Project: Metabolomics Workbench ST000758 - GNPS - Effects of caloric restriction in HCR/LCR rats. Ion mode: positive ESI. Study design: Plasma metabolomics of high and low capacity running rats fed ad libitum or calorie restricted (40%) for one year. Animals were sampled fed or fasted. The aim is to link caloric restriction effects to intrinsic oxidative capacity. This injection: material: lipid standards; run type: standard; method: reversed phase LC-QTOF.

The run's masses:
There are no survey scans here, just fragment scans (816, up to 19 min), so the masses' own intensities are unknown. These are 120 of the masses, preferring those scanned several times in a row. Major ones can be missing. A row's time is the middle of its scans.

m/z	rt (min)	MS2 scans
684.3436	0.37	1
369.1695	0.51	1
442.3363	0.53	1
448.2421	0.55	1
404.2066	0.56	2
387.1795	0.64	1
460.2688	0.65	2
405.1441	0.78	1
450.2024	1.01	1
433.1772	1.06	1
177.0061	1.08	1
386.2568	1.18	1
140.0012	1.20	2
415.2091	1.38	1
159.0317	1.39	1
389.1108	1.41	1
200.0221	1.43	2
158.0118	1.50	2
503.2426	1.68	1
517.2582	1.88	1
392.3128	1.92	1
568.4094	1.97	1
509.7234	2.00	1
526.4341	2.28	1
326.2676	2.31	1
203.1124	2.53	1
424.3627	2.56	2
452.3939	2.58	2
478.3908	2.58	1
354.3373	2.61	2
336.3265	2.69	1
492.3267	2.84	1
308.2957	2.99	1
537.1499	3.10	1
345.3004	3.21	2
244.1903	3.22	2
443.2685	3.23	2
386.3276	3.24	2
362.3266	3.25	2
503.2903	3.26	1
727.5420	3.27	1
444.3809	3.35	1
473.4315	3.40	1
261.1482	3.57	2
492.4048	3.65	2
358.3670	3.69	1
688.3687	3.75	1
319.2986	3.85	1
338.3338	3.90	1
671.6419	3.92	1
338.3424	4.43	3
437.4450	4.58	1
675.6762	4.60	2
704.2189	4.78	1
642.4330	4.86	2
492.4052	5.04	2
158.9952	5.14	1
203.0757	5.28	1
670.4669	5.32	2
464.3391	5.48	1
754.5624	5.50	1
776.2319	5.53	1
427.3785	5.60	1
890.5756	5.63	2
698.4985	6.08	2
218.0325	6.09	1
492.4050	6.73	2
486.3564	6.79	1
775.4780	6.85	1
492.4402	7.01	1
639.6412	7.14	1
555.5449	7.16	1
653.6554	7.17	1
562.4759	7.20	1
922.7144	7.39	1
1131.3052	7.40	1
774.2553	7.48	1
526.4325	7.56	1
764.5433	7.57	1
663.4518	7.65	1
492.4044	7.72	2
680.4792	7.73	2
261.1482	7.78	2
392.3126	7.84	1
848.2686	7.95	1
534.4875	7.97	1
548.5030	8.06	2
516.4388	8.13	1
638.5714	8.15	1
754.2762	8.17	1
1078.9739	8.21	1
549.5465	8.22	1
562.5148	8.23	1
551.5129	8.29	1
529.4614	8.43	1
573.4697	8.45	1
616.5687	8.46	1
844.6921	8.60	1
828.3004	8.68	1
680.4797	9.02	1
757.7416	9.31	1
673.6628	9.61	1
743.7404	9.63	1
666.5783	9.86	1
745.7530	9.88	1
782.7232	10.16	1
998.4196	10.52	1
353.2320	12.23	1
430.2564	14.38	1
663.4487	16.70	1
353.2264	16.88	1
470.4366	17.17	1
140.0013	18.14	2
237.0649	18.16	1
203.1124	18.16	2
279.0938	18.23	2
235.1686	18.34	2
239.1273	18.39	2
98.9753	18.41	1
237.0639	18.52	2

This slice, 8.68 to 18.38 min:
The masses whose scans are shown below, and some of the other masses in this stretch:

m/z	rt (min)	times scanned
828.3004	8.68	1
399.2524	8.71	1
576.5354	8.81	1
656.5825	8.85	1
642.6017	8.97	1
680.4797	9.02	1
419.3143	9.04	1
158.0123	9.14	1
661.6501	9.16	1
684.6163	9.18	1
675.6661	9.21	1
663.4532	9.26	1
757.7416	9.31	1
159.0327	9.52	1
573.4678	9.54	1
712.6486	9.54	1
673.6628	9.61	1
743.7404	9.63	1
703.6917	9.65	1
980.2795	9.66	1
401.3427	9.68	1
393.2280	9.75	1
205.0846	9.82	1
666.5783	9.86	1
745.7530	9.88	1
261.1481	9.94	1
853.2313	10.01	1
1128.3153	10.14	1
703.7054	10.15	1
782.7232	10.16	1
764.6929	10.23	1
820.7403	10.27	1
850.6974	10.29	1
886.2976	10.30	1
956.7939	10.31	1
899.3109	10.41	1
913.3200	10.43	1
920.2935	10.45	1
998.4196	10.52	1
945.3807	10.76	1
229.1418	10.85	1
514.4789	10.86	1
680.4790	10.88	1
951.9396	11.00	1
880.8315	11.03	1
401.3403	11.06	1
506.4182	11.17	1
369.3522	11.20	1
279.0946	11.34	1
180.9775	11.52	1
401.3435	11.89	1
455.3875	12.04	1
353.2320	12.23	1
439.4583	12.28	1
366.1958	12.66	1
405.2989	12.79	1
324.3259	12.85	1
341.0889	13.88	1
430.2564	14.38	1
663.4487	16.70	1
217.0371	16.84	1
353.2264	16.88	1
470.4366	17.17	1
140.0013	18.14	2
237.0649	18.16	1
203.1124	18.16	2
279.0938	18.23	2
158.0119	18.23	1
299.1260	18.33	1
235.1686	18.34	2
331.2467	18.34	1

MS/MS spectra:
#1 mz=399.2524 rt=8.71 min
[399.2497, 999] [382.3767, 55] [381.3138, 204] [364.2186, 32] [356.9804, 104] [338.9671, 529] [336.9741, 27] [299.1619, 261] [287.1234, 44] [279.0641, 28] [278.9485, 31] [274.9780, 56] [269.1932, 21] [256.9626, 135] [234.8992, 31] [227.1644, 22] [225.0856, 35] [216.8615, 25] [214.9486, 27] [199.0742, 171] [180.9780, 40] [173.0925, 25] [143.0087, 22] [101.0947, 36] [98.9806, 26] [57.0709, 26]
Ion formula C18H40O7P+; adduct and structure open.

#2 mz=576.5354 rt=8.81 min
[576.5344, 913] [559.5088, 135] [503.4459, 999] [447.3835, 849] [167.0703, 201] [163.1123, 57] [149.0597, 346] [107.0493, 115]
Ion formula C37H70NO3+; adduct and structure open. Class: Fatty Acyls.
Assigned peaks: 576.5344 C37H70NO3+ (precursor); 559.5088 C37H67O3+ (NH3 lost); 503.4459 C33H59O3+ (C4H11N lost); 447.3835 C29H51O3+ (C8H19N lost); 167.0703 C9H11O3+; 163.1123 C11H15O+; 149.0597 C9H9O2+; 107.0493 C7H7O+

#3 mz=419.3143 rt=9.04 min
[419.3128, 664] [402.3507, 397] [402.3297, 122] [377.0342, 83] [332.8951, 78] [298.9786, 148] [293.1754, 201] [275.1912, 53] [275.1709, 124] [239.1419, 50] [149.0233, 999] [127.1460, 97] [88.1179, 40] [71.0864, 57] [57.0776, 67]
Ion formula C26H43O4+; adduct and structure open. This scan alone may not settle the call.
Assigned peaks: 419.3128 C26H43O4+ (precursor); 293.1754 C17H25O4+ (C9H18 lost); 149.0233 C8H5O3+; 71.0864 C5H11+
Possible structures for C26H42O4 [M+H]+ (probability): Diisononyl phthalate, CC(C)CCCCCCOC(=O)c1ccccc1C(=O)OCCCCCCC(C)C (0.21); 2-(15-methylheptadecoxycarbonyl)benzoic acid, CCC(C)CCCCCCCCCCCCCCOC(=O)c1ccccc1C(=O)O (0.08); bis(4,5-dimethylheptyl) benzene-1,2-dicarboxylate, CCC(C)C(C)CCCOC(=O)c1ccccc1C(=O)OCCCC(C)C(C)CC (0.05); bis(4,6-dimethylheptyl) benzene-1,2-dicarboxylate, CC(C)CC(C)CCCOC(=O)c1ccccc1C(=O)OCCCC(C)CC(C)C (0.04); bis(4,5,5-trimethylhexyl) benzene-1,2-dicarboxylate, CC(CCCOC(=O)c1ccccc1C(=O)OCCCC(C)C(C)(C)C)C(C)(C)C (0.03); other (0.59)

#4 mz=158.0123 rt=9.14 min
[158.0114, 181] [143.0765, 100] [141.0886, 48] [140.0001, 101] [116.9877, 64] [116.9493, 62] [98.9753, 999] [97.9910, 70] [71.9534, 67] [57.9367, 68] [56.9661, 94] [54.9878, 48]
Likely inorganic or metal-containing ion.

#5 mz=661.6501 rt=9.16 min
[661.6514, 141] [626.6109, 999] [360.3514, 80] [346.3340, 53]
Tentative composition C44H85O3+. Another ion of the same compound would help confirm this.

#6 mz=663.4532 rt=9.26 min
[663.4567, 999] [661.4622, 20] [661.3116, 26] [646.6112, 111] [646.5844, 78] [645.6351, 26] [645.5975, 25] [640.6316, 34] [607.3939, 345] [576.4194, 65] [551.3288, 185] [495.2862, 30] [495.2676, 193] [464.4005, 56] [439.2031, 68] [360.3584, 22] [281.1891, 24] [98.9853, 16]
[M+H]+ of C42H63O4P; probably Tris(2,4-di-tert-butylphenyl)phosphate, CC(C)(C)c1ccc(OP(=O)(Oc2ccc(C(C)(C)C)cc2C(C)(C)C)Oc2ccc(C(C)(C)C)cc2C(C)(C)C)c(C(C)(C)C)c1 or a near isomer. Class: Organic phosphoric acids and derivatives.
Assigned peaks: 663.4567 C42H64O4P+ (precursor); 607.3939 C38H56O4P+ (C4H8 lost); 551.3288 C34H48O4P+ (C8H16 lost); 495.2676 C30H40O4P+ (C12H24 lost); 439.2031 C26H32O4P+; 98.9853 H4O4P+
Possible structures for C42H63O4P [M+H]+ (probability): Tris(2,4-di-tert-butylphenyl)phosphate, CC(C)(C)c1ccc(OP(=O)(Oc2ccc(C(C)(C)C)cc2C(C)(C)C)Oc2ccc(C(C)(C)C)cc2C(C)(C)C)c(C(C)(C)C)c1 (0.44); other (0.56)

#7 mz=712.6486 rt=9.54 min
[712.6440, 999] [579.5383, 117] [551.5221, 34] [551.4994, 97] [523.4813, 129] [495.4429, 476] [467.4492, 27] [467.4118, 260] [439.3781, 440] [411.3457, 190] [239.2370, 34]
Ion formula C43H86NO6+; adduct and structure open.
Assigned peaks: 712.6440 C43H86NO6+ (precursor); 551.4994 C35H67O4+ (C8H19NO2 lost); 495.4429 C31H59O4+; 467.4492 C30H59O3+; 467.4118 C29H55O4+; 439.3781 C27H51O4+; 411.3457 C25H47O4+; 239.2370 C16H31O+

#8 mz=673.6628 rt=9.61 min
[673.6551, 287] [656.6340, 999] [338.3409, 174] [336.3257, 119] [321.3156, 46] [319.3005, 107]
Formula only (level 4): ion C44H85N2O2+; adduct uncertain.
Assigned peaks: 673.6551 C44H85N2O2+ (precursor); 656.6340 C44H82NO2+ (NH3 lost); 338.3409 C22H44NO+; 336.3257 C22H42NO+; 321.3156 C22H41O+; 319.3005 C22H39O+

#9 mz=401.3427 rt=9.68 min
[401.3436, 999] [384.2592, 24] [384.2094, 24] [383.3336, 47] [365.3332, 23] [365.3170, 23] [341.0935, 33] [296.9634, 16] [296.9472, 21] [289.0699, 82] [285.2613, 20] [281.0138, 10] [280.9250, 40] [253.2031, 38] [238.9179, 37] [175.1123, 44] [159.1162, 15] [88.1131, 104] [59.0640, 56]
Tentative composition C27H45O2+.

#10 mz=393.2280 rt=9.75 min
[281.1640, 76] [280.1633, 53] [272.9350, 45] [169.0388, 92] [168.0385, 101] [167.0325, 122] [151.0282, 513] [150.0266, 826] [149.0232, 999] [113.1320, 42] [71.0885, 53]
Tentative composition C22H33O6+. The call may need more than this one scan.

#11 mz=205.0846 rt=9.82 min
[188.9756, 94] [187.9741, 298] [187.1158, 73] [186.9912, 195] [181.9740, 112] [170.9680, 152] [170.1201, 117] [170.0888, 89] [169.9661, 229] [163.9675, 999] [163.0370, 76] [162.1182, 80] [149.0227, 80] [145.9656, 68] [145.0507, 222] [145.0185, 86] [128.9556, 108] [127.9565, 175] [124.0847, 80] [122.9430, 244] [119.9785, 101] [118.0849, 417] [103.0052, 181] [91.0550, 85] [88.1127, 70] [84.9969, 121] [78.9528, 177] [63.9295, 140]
Low-mass fragments fit 91.0550 C7H7+, 88.1127 C5H14N+. No confident formula. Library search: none.

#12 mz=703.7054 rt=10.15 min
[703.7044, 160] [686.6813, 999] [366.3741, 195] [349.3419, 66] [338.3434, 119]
The ion is best explained as C46H91N2O2+.
Assigned peaks: 703.7044 C46H91N2O2+ (precursor); 686.6813 C46H88NO2+ (NH3 lost); 366.3741 C24H48NO+; 338.3434 C22H44NO+

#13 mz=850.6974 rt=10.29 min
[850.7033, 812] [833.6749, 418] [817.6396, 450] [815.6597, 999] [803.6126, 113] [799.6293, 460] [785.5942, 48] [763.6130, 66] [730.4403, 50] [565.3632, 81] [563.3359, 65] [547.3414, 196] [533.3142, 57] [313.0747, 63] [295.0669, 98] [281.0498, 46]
Mass differences fit NH3 to 833.6749, H2O + NH3 to 815.6597. No confident formula. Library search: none.

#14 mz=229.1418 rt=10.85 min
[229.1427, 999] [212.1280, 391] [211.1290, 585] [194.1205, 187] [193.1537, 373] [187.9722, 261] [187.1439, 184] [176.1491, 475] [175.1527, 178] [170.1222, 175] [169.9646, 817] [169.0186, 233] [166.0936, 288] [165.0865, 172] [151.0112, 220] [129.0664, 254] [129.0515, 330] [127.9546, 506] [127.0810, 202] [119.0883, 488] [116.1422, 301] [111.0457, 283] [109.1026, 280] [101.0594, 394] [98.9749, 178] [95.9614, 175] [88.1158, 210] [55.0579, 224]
Tentative composition C12H21O4+. The call may need more than this one scan. Some main peaks are unassigned, so the spectrum may be mixed.

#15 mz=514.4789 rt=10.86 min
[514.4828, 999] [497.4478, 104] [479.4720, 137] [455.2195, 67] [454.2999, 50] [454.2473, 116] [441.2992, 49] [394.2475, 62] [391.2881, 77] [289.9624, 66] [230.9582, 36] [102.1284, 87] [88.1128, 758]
Low-mass fragments fit 102.1284 C6H16N+, 88.1128 C5H14N+. No confident formula. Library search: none.

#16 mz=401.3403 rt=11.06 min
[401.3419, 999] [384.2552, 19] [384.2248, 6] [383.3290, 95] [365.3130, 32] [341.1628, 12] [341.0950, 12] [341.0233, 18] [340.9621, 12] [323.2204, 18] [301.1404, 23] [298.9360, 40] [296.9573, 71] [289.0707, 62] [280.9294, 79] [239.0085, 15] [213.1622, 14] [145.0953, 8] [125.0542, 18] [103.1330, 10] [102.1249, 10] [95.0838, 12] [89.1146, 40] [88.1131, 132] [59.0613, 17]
Tentative composition C27H45O2+. The call may need more than this one scan.

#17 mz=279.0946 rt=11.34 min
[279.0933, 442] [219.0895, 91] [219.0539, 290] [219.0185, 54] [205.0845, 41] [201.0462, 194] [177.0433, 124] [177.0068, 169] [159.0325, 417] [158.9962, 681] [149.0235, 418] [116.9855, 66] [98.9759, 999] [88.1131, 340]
Ion formula C18H16OP+; adduct and structure open. Some main peaks are unassigned, so the spectrum may be mixed.

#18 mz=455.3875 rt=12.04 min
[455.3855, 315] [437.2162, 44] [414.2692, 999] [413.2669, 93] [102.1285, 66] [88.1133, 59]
Low-mass fragments fit 102.1285 C6H16N+, 88.1133 C5H14N+. No confident formula. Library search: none.

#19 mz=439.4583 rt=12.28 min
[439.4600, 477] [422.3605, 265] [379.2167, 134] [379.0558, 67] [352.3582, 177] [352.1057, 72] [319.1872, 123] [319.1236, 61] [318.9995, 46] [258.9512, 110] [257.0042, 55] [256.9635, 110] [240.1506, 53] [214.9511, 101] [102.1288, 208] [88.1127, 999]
Low-mass fragments fit 102.1288 C6H16N+, 88.1127 C5H14N+. No confident formula. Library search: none.

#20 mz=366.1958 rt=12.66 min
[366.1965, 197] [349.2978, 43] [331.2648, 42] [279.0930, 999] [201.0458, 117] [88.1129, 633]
Low-mass fragments fit 88.1129 C5H14N+. Candidate ion formulas, none certain: C25H24N3+, score 0.45; C24H29ClN+, score 0.10. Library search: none.

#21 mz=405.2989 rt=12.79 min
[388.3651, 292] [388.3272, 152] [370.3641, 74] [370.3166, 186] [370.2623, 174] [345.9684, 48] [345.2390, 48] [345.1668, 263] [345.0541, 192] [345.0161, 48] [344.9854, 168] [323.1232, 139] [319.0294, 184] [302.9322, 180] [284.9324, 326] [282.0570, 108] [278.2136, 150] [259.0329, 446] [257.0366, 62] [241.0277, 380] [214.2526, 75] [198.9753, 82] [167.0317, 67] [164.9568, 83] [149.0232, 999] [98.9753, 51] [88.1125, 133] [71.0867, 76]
Mass differences fit H2O + NH3 to 370.2623. Low-mass fragments fit 88.1125 C5H14N+, 71.0867 C5H11+. No confident formula. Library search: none.

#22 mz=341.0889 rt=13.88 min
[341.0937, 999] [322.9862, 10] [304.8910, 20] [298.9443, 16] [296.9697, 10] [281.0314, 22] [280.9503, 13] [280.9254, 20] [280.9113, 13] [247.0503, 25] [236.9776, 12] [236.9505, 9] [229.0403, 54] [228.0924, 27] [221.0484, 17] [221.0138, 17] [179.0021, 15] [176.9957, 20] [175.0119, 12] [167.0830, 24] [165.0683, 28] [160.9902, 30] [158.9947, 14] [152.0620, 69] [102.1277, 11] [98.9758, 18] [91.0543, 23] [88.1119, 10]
Low-mass fragments fit 102.1277 C6H16N+, 91.0543 C7H7+, 88.1119 C5H14N+. Possible markers: 91.0543 (benzyl or tropylium). No confident formula. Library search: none.

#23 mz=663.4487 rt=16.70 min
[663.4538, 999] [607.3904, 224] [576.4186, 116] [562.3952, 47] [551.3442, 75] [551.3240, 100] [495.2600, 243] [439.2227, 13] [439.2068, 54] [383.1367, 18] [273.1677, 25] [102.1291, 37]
Tentative composition C42H64O4P+. The call may need more than this one scan.

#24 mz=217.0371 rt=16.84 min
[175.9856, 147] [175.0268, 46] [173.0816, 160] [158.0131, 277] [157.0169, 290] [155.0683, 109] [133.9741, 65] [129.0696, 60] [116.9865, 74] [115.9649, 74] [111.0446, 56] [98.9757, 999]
Mass differences fit C2H4O2 to 157.0169. Low-mass fragments fit 111.0446 C6H7O2+. Candidate ion formulas, none certain: C8H10ClN2O3+, score 0.37. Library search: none.

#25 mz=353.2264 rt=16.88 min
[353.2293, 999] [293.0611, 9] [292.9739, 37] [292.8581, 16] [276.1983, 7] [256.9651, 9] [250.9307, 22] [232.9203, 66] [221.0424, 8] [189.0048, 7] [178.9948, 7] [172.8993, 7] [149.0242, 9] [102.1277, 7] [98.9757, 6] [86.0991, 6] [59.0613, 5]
Low-mass fragments fit 102.1277 C6H16N+, 59.0613 C2H7N2+. No confident formula. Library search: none.

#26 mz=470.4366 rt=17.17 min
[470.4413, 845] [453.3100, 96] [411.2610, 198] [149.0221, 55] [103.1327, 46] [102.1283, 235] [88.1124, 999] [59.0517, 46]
Candidate ion formulas, none certain: C32H56NO+, score 0.79. Top candidate: [M+H]+ of C32H55NO. Under C32H56NO+: peaks explained: 102.1283 C6H16N+, 88.1124 C5H14N+. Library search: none.

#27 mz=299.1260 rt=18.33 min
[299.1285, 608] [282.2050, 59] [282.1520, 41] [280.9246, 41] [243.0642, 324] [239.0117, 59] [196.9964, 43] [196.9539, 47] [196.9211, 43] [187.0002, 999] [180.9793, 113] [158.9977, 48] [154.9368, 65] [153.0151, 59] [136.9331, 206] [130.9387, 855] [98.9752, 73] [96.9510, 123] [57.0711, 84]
Mass differences fit C4H8 to 243.0642. Low-mass fragments fit 57.0711 C4H9+. No confident formula. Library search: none.

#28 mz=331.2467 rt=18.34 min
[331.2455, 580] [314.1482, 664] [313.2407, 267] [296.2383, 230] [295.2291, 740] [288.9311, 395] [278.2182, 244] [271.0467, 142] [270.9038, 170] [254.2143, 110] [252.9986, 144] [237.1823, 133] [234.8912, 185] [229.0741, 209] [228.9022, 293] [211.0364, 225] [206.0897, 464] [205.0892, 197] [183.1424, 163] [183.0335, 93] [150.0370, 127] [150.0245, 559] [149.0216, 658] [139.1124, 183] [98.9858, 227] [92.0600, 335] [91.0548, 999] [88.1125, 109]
Tentative composition C18H35O5+. Some main peaks are unassigned, so the spectrum may be mixed.

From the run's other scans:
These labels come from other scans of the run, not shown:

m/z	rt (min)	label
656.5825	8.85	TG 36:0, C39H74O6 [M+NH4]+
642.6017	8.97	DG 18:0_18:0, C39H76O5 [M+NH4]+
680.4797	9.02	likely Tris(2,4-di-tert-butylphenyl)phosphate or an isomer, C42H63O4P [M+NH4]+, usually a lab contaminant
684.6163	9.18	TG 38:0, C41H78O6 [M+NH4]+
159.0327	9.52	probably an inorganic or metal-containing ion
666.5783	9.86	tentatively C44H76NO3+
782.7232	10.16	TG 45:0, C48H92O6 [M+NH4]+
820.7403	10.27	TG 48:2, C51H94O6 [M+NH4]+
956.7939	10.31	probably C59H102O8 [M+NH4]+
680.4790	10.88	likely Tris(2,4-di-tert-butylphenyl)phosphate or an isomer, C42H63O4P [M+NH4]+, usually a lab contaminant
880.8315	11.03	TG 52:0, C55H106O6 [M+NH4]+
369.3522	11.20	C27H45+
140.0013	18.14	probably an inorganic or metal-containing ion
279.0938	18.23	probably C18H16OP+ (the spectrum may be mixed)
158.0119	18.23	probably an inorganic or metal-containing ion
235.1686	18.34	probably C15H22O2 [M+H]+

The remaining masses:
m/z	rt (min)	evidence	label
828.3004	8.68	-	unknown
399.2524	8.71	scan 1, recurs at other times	probably C18H40O7P+ (perhaps background, or a peak's tail)
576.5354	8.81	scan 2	C37H70NO3+
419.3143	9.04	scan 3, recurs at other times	probably C26H43O4+ (perhaps background, or a peak's tail)
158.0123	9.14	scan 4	probably an inorganic or metal-containing ion
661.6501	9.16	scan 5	tentatively C44H85O3+
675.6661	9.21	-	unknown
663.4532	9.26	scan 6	likely Tris(2,4-di-tert-butylphenyl)phosphate or an isomer, C42H63O4P [M+H]+, usually a lab contaminant
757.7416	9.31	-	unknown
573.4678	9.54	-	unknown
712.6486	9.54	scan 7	C43H86NO6+
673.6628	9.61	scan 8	C44H85N2O2+
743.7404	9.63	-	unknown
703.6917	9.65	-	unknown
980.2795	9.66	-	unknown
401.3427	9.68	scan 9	tentatively C27H45O2+
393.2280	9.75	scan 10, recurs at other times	tentatively C22H33O6+ (perhaps background, or a peak's tail)
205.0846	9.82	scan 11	unknown
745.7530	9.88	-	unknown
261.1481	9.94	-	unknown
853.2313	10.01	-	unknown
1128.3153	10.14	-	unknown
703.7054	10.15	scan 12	C46H91N2O2+
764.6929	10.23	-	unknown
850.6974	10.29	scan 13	unknown
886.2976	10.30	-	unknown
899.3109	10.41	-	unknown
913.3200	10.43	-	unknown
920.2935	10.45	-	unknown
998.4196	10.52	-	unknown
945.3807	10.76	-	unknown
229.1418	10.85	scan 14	tentatively C12H21O4+ (the spectrum may be mixed)
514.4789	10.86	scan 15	unknown
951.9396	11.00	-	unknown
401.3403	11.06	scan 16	tentatively C27H45O2+
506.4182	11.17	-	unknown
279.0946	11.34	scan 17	probably C18H16OP+ (the spectrum may be mixed)
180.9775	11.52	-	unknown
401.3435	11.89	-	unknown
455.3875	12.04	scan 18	unknown
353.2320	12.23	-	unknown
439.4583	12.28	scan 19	unknown
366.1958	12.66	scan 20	unknown
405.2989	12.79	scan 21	unknown
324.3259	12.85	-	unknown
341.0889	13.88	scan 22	unknown
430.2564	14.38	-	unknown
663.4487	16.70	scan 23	tentatively C42H64O4P+
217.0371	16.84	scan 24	unknown
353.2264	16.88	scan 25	unknown
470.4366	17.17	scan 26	unknown
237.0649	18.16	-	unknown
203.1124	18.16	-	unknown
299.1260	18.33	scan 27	unknown
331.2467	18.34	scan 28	tentatively C18H35O5+ (the spectrum may be mixed)